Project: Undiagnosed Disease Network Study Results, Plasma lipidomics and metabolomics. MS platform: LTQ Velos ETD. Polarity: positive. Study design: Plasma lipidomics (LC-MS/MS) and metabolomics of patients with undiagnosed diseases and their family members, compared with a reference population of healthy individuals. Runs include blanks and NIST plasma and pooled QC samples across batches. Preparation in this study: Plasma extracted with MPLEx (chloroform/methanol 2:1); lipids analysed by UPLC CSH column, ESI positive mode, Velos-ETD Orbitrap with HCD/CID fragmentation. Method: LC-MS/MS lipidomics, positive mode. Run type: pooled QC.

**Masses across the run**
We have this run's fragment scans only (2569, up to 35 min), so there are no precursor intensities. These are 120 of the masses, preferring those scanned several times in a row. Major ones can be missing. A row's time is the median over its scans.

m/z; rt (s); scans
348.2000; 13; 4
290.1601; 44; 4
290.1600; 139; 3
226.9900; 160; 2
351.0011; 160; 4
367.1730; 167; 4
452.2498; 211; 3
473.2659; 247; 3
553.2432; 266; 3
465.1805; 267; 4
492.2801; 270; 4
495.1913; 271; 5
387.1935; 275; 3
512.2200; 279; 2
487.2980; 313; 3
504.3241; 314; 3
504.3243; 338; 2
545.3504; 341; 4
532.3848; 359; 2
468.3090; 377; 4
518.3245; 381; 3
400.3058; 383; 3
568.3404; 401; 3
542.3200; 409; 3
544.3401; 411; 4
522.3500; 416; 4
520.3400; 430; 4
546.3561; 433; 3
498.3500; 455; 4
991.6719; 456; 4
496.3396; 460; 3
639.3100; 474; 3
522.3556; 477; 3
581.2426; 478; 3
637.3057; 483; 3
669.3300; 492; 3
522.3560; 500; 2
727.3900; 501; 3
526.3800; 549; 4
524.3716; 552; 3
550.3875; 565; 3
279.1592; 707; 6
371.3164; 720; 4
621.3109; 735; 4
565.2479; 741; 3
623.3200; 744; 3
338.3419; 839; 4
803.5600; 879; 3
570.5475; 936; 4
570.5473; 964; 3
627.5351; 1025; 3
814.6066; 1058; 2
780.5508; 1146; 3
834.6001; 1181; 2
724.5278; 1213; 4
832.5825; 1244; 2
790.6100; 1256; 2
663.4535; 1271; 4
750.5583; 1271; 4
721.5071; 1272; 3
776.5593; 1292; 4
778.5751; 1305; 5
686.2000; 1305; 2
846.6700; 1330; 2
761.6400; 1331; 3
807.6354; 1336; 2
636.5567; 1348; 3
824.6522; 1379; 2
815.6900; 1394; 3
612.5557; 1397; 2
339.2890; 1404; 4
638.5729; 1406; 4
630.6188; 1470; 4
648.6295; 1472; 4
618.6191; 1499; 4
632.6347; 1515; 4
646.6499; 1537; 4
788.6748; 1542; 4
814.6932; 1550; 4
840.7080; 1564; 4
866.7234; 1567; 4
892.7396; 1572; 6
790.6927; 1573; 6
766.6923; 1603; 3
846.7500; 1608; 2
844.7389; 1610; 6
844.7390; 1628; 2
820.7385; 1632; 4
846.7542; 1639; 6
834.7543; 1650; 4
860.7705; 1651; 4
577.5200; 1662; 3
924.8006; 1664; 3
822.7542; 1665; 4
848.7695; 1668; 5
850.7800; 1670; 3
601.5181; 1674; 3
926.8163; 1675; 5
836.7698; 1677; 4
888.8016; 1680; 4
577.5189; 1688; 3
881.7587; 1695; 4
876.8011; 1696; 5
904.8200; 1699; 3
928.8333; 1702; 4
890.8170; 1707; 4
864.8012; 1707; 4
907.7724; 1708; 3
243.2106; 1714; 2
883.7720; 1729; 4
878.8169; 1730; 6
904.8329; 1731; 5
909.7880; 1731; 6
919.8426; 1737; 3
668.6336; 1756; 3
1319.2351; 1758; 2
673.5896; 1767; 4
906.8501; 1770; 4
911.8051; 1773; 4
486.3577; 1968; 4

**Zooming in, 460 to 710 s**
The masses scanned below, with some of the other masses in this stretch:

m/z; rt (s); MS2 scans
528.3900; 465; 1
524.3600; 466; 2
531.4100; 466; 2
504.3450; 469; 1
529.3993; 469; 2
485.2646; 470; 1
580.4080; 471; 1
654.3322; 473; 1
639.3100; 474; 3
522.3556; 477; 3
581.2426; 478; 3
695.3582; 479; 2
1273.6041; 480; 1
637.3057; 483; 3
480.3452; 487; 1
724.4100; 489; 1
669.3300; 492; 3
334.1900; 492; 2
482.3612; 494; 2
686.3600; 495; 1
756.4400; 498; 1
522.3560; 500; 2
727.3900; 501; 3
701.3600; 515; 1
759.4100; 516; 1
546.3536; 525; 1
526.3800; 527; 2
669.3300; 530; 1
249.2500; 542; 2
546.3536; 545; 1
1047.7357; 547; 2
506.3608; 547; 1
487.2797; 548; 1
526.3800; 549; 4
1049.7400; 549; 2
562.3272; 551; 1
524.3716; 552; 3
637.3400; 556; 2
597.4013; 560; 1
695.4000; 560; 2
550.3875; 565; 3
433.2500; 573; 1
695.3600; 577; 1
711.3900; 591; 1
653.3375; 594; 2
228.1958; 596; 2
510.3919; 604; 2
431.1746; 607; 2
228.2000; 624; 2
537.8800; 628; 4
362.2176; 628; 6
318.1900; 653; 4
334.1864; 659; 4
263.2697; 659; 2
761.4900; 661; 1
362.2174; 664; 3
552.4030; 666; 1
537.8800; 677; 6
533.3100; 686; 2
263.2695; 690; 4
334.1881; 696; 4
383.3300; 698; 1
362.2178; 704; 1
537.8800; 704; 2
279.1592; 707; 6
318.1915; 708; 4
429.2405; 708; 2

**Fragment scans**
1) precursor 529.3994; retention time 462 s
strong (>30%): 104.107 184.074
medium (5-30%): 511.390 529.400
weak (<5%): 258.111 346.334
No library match. Tentative formulas, best first: C25H58N2O7P+, score 0.21. Losses from the precursor: H2O to 511.390. By mass alone: 104.107 C5H14NO+. Commonly read as 104.107 (choline), though other structures fit.

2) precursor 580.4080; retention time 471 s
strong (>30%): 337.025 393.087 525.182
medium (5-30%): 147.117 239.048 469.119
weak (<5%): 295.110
Best ion formula, uncertain: C28H59N3O7P+. This scan alone may not settle the call. Some main peaks are unassigned, so the spectrum may be mixed.

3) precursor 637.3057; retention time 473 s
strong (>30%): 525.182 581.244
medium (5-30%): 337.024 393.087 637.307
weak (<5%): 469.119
Best ion formula, uncertain: C33H51O8P2+. This ion alone may not settle the call.
Fragment ions: 637.307: C33H51O8P2+ (precursor); 581.244: C29H43O8P2+ loss of C4H8; 525.182: C25H35O8P2+; 469.119: C21H27O8P2+; 393.087: C15H23O8P2+; 337.024: C11H15O8P2+

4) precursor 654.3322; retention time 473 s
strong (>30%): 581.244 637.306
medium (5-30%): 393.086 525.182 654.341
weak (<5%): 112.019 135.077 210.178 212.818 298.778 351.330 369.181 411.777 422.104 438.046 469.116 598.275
Best ion formula, uncertain: C33H54NO8P2+.
Fragment ions: 637.306: C33H51O8P2+ loss of NH3; 581.244: C29H43O8P2+ loss of C4H11N; 525.182: C25H35O8P2+; 393.086: C15H23O8P2+; 369.181: C19H30O5P+
Possible structures for C33H50O8P2 [M+NH4]+ (probability): CC(C)(C)c1ccc(OP2(=O)OCC3(CO2)COP(=O)(Oc2ccc(C(C)(C)C)cc2C(C)(C)C)OC3)c(C(C)(C)C)c1, p=33%; none of these, p=67%

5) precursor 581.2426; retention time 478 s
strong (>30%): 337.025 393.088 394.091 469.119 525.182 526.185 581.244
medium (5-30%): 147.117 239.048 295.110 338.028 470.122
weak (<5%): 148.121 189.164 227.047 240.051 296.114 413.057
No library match. Formula: undetermined. Losses from the precursor: C4H8 to 525.182. By mass alone: 147.117 C11H15+.

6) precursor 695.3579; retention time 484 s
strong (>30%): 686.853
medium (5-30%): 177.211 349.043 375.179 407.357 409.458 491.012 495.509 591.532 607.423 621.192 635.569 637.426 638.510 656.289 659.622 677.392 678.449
Best ion formula, uncertain: C35H57N2O8P2+. This ion alone may not settle the call. Some main peaks are unassigned, so the spectrum may be mixed.

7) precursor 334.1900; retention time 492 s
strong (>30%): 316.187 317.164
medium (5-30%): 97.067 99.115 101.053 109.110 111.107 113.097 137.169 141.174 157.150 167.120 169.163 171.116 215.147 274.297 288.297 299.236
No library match. Formula: undetermined. Losses from the precursor: NH3 to 317.164. By mass alone: 113.097 C7H13O+.

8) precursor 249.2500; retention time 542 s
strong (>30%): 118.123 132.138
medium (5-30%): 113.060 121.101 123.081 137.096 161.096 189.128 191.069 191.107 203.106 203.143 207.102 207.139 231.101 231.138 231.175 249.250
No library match. Formula: undetermined.

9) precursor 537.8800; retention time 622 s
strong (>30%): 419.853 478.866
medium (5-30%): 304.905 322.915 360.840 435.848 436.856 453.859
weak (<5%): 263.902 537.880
Likely inorganic or metal-containing ion.

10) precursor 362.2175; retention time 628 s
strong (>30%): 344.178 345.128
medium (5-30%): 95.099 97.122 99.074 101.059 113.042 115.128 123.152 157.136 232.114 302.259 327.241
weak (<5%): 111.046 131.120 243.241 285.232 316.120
The ion is C17H32NO7+. This scan alone may not settle the call.

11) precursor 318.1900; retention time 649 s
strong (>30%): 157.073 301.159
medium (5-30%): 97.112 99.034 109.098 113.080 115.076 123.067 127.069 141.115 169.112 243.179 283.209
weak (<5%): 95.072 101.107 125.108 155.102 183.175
The ion is C15H28NO6+. This scan alone may not settle the call.

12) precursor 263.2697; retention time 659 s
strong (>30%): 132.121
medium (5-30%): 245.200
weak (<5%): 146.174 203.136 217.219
Best ion formula, uncertain: C14H35N2O2+. This scan alone may not settle the call. Some main peaks are unassigned, so the spectrum may be mixed.

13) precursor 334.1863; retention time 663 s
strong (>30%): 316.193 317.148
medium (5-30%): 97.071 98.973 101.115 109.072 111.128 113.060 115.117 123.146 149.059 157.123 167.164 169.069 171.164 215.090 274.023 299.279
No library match. Formula: undetermined. By mass alone: 157.123 C9H17O2+, 113.060 C6H9O2+.

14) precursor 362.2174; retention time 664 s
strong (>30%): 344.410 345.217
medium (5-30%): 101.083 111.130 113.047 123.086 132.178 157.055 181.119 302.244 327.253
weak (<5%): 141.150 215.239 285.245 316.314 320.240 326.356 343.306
The ion is C17H32NO7+. This scan alone may not settle the call.

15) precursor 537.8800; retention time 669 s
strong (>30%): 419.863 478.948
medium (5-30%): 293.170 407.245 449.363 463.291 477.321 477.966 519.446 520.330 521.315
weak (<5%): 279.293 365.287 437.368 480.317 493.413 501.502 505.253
Likely inorganic or metal-containing ion. This scan alone may not settle the call.

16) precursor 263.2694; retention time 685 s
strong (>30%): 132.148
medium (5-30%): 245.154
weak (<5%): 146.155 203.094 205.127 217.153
Best ion formula, uncertain: C14H35N2O2+. This scan alone may not settle the call. Some main peaks are unassigned, so the spectrum may be mixed.

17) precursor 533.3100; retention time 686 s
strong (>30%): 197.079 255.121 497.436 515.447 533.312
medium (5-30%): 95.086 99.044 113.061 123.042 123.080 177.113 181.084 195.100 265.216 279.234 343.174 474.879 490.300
Best ion formula, uncertain: C30H45O8+. This scan alone may not settle the call.

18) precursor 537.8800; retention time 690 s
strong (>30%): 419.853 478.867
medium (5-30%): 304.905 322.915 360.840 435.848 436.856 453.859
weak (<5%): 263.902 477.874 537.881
Likely inorganic or metal-containing ion.

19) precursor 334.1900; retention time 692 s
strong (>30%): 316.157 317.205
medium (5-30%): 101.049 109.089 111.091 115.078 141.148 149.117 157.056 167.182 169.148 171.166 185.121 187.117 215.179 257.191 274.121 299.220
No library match. Formula: undetermined. By mass alone: 149.117 C7H17O3+, 111.091 C6H11N2+.

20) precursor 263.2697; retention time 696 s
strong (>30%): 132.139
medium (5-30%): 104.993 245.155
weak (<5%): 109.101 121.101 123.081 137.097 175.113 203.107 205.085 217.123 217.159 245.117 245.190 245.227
Best ion formula, uncertain: C14H35N2O2+. This scan alone may not settle the call.
Fragment ions: 132.139: C7H18NO+

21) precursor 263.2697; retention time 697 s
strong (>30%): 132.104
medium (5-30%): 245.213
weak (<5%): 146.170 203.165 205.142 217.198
Best ion formula, uncertain: C14H35N2O2+. This scan alone may not settle the call. Some main peaks are unassigned, so the spectrum may be mixed.

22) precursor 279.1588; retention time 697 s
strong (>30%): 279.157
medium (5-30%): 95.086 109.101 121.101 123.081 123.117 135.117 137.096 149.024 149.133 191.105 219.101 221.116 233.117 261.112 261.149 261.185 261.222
C16H23O4+; most likely C16H22O4 as [M+H]+. No structure assigned.
Fragment ions: 279.157: C16H23O4+ (precursor); 261.149: C16H21O3+ loss of H2O; 233.117: C14H17O3+ loss of C2H6O; 219.101: C13H15O3+ loss of C3H8O; 149.133: C11H17+; 149.024: C8H5O3+; 137.096: C9H13O+; 135.117: C10H15+; 123.117: C9H15+; 123.081: C8H11O+; 121.101: C9H13+; 109.101: C8H13+; 95.086: C7H11+
Possible structures for C16H22O4 [M+H]+ (probability): Dibutyl phthalate, CCCCOC(=O)c1ccccc1C(=O)OCCCC, p=10%; none of these, p=90%

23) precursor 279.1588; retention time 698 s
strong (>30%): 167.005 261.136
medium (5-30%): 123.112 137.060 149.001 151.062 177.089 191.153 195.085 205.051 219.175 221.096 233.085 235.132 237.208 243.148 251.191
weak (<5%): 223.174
The ion is C16H23O4+. This scan alone may not settle the call. Some main peaks are unassigned, so the spectrum may be mixed.

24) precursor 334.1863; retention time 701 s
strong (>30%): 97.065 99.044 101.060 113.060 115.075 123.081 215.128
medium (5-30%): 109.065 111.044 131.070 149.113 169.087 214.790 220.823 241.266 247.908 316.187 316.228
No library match. Tentative formulas, best first: C15H28NO7+, score 0.41. By mass alone: 169.087 C9H13O3+, 123.081 C8H11O+, 115.075 C6H11O2+, 113.060 C6H9O2+, 109.065 C7H9O+.

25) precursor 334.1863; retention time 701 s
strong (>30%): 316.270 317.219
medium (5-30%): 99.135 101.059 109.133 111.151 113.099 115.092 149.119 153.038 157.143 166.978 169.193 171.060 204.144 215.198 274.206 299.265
The ion is C15H28NO7+. This scan alone may not settle the call.

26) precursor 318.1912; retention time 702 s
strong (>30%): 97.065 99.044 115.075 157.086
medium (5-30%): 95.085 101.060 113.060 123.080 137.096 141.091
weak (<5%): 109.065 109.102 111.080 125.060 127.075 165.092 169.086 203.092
C15H28NO6+; most likely C15H24O6 as [M+NH4]+. No structure assigned.
Fragment ions: 169.086: C9H13O3+; 157.086: C8H13O3+; 141.091: C8H13O2+; 137.096: C9H13O+; 123.080: C8H11O+; 115.075: C6H11O2+; 113.060: C6H9O2+; 109.102: C8H13+; 109.065: C7H9O+; 101.060: C5H9O2+; 99.044: C5H7O2+; 97.065: C6H9O+; 95.085: C7H11+
Possible structures for C15H24O6 [M+NH4]+ (probability): CC=COC1C(C2COC(C)(C)O2)OC2OC(C)(C)OC21, p=11%; none of these, p=89%

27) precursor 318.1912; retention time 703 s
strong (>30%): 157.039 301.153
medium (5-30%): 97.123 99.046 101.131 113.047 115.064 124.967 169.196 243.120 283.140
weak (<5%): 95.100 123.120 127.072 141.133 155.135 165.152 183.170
The ion is C15H28NO6+. This scan alone may not settle the call.

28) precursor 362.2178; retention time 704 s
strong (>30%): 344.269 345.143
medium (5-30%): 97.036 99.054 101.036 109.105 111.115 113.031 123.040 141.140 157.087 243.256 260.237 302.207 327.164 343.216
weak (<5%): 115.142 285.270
The ion is C17H32NO7+. This scan alone may not settle the call.

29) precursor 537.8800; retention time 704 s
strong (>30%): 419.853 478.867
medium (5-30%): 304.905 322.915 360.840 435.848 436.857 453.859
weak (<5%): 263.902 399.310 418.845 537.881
Likely inorganic or metal-containing ion.

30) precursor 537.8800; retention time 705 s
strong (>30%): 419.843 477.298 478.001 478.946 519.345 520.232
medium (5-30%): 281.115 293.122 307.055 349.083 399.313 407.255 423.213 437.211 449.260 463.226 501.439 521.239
Likely inorganic or metal-containing ion. This scan alone may not settle the call.

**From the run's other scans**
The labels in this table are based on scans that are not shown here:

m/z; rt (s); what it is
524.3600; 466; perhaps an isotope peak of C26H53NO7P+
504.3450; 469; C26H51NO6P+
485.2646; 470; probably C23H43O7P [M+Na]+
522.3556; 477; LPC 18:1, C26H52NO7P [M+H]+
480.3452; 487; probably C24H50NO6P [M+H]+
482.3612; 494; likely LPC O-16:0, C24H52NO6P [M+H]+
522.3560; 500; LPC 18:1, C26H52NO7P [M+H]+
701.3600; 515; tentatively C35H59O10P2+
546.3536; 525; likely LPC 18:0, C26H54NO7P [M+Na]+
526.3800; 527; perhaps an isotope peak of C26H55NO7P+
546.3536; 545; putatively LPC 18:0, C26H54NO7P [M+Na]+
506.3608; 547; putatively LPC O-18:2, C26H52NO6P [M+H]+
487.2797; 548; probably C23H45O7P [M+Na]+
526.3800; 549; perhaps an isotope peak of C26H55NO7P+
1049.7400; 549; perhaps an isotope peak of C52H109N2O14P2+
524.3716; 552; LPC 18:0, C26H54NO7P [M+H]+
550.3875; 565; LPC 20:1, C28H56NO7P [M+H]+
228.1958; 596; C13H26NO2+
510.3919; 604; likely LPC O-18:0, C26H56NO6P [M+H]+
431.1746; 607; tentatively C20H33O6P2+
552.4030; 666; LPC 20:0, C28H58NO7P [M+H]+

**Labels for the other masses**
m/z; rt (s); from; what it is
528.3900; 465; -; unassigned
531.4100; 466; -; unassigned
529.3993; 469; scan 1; unassigned
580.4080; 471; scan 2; tentatively C28H59N3O7P+ (the spectrum may be mixed)
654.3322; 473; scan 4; tentatively C33H54NO8P2+
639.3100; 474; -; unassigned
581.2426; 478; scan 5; unassigned
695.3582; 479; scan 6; tentatively C35H57N2O8P2+ (the spectrum may be mixed)
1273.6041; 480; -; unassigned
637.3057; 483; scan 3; tentatively C33H51O8P2+
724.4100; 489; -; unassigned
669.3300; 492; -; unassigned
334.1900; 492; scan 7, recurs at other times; unassigned (perhaps background, or a peak's tail)
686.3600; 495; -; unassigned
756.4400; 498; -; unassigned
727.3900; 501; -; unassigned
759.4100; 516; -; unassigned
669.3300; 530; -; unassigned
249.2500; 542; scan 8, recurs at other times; unassigned (perhaps background, or a peak's tail)
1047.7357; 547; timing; probably [2M+H]+ of the molecule that gives 546.3536 (putatively LPC 18:0)
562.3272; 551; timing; probably [M+K]+ of the molecule that gives 524.3716 (LPC 18:0)
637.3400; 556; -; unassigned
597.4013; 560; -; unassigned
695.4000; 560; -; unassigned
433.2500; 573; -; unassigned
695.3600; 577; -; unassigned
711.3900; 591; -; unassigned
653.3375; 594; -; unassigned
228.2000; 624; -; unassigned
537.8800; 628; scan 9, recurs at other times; probably an inorganic or metal-containing ion (perhaps background, or a peak's tail)
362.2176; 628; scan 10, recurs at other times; probably C17H32NO7+ (perhaps background, or a peak's tail)
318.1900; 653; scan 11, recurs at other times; probably C15H28NO6+ (perhaps background, or a peak's tail)
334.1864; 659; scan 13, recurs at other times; unassigned (perhaps background, or a peak's tail)
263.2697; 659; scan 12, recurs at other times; tentatively C14H35N2O2+ (the spectrum may be mixed) (perhaps background, or a peak's tail)
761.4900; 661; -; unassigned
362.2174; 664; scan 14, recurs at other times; probably C17H32NO7+ (perhaps background, or a peak's tail)
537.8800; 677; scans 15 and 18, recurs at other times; probably an inorganic or metal-containing ion (perhaps background, or a peak's tail)
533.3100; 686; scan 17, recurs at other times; tentatively C30H45O8+ (perhaps background, or a peak's tail)
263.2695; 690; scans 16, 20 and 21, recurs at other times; tentatively C14H35N2O2+ (the spectrum may be mixed) (perhaps background, or a peak's tail)
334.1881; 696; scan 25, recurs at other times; probably C15H28NO7+ (perhaps background, or a peak's tail)
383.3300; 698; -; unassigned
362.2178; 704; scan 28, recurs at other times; probably C17H32NO7+ (perhaps background, or a peak's tail)
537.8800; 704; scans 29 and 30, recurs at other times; probably an inorganic or metal-containing ion (perhaps background, or a peak's tail)
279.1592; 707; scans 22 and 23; probably C16H22O4 [M+H]+
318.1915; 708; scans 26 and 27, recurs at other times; probably C15H24O6 [M+NH4]+ (perhaps background, or a peak's tail)
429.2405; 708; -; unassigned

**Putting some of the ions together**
- At 545 s, 2 masses probably come from one molecule, putatively LPC 18:0 (C26H54NO7P): 546.3536 [M+Na]+ and 1047.7357 [2M+H]+.
- At 552 s, 2 masses probably come from one molecule, LPC 18:0 (C26H54NO7P): 524.3716 [M+H]+ and 562.3272 [M+K]+.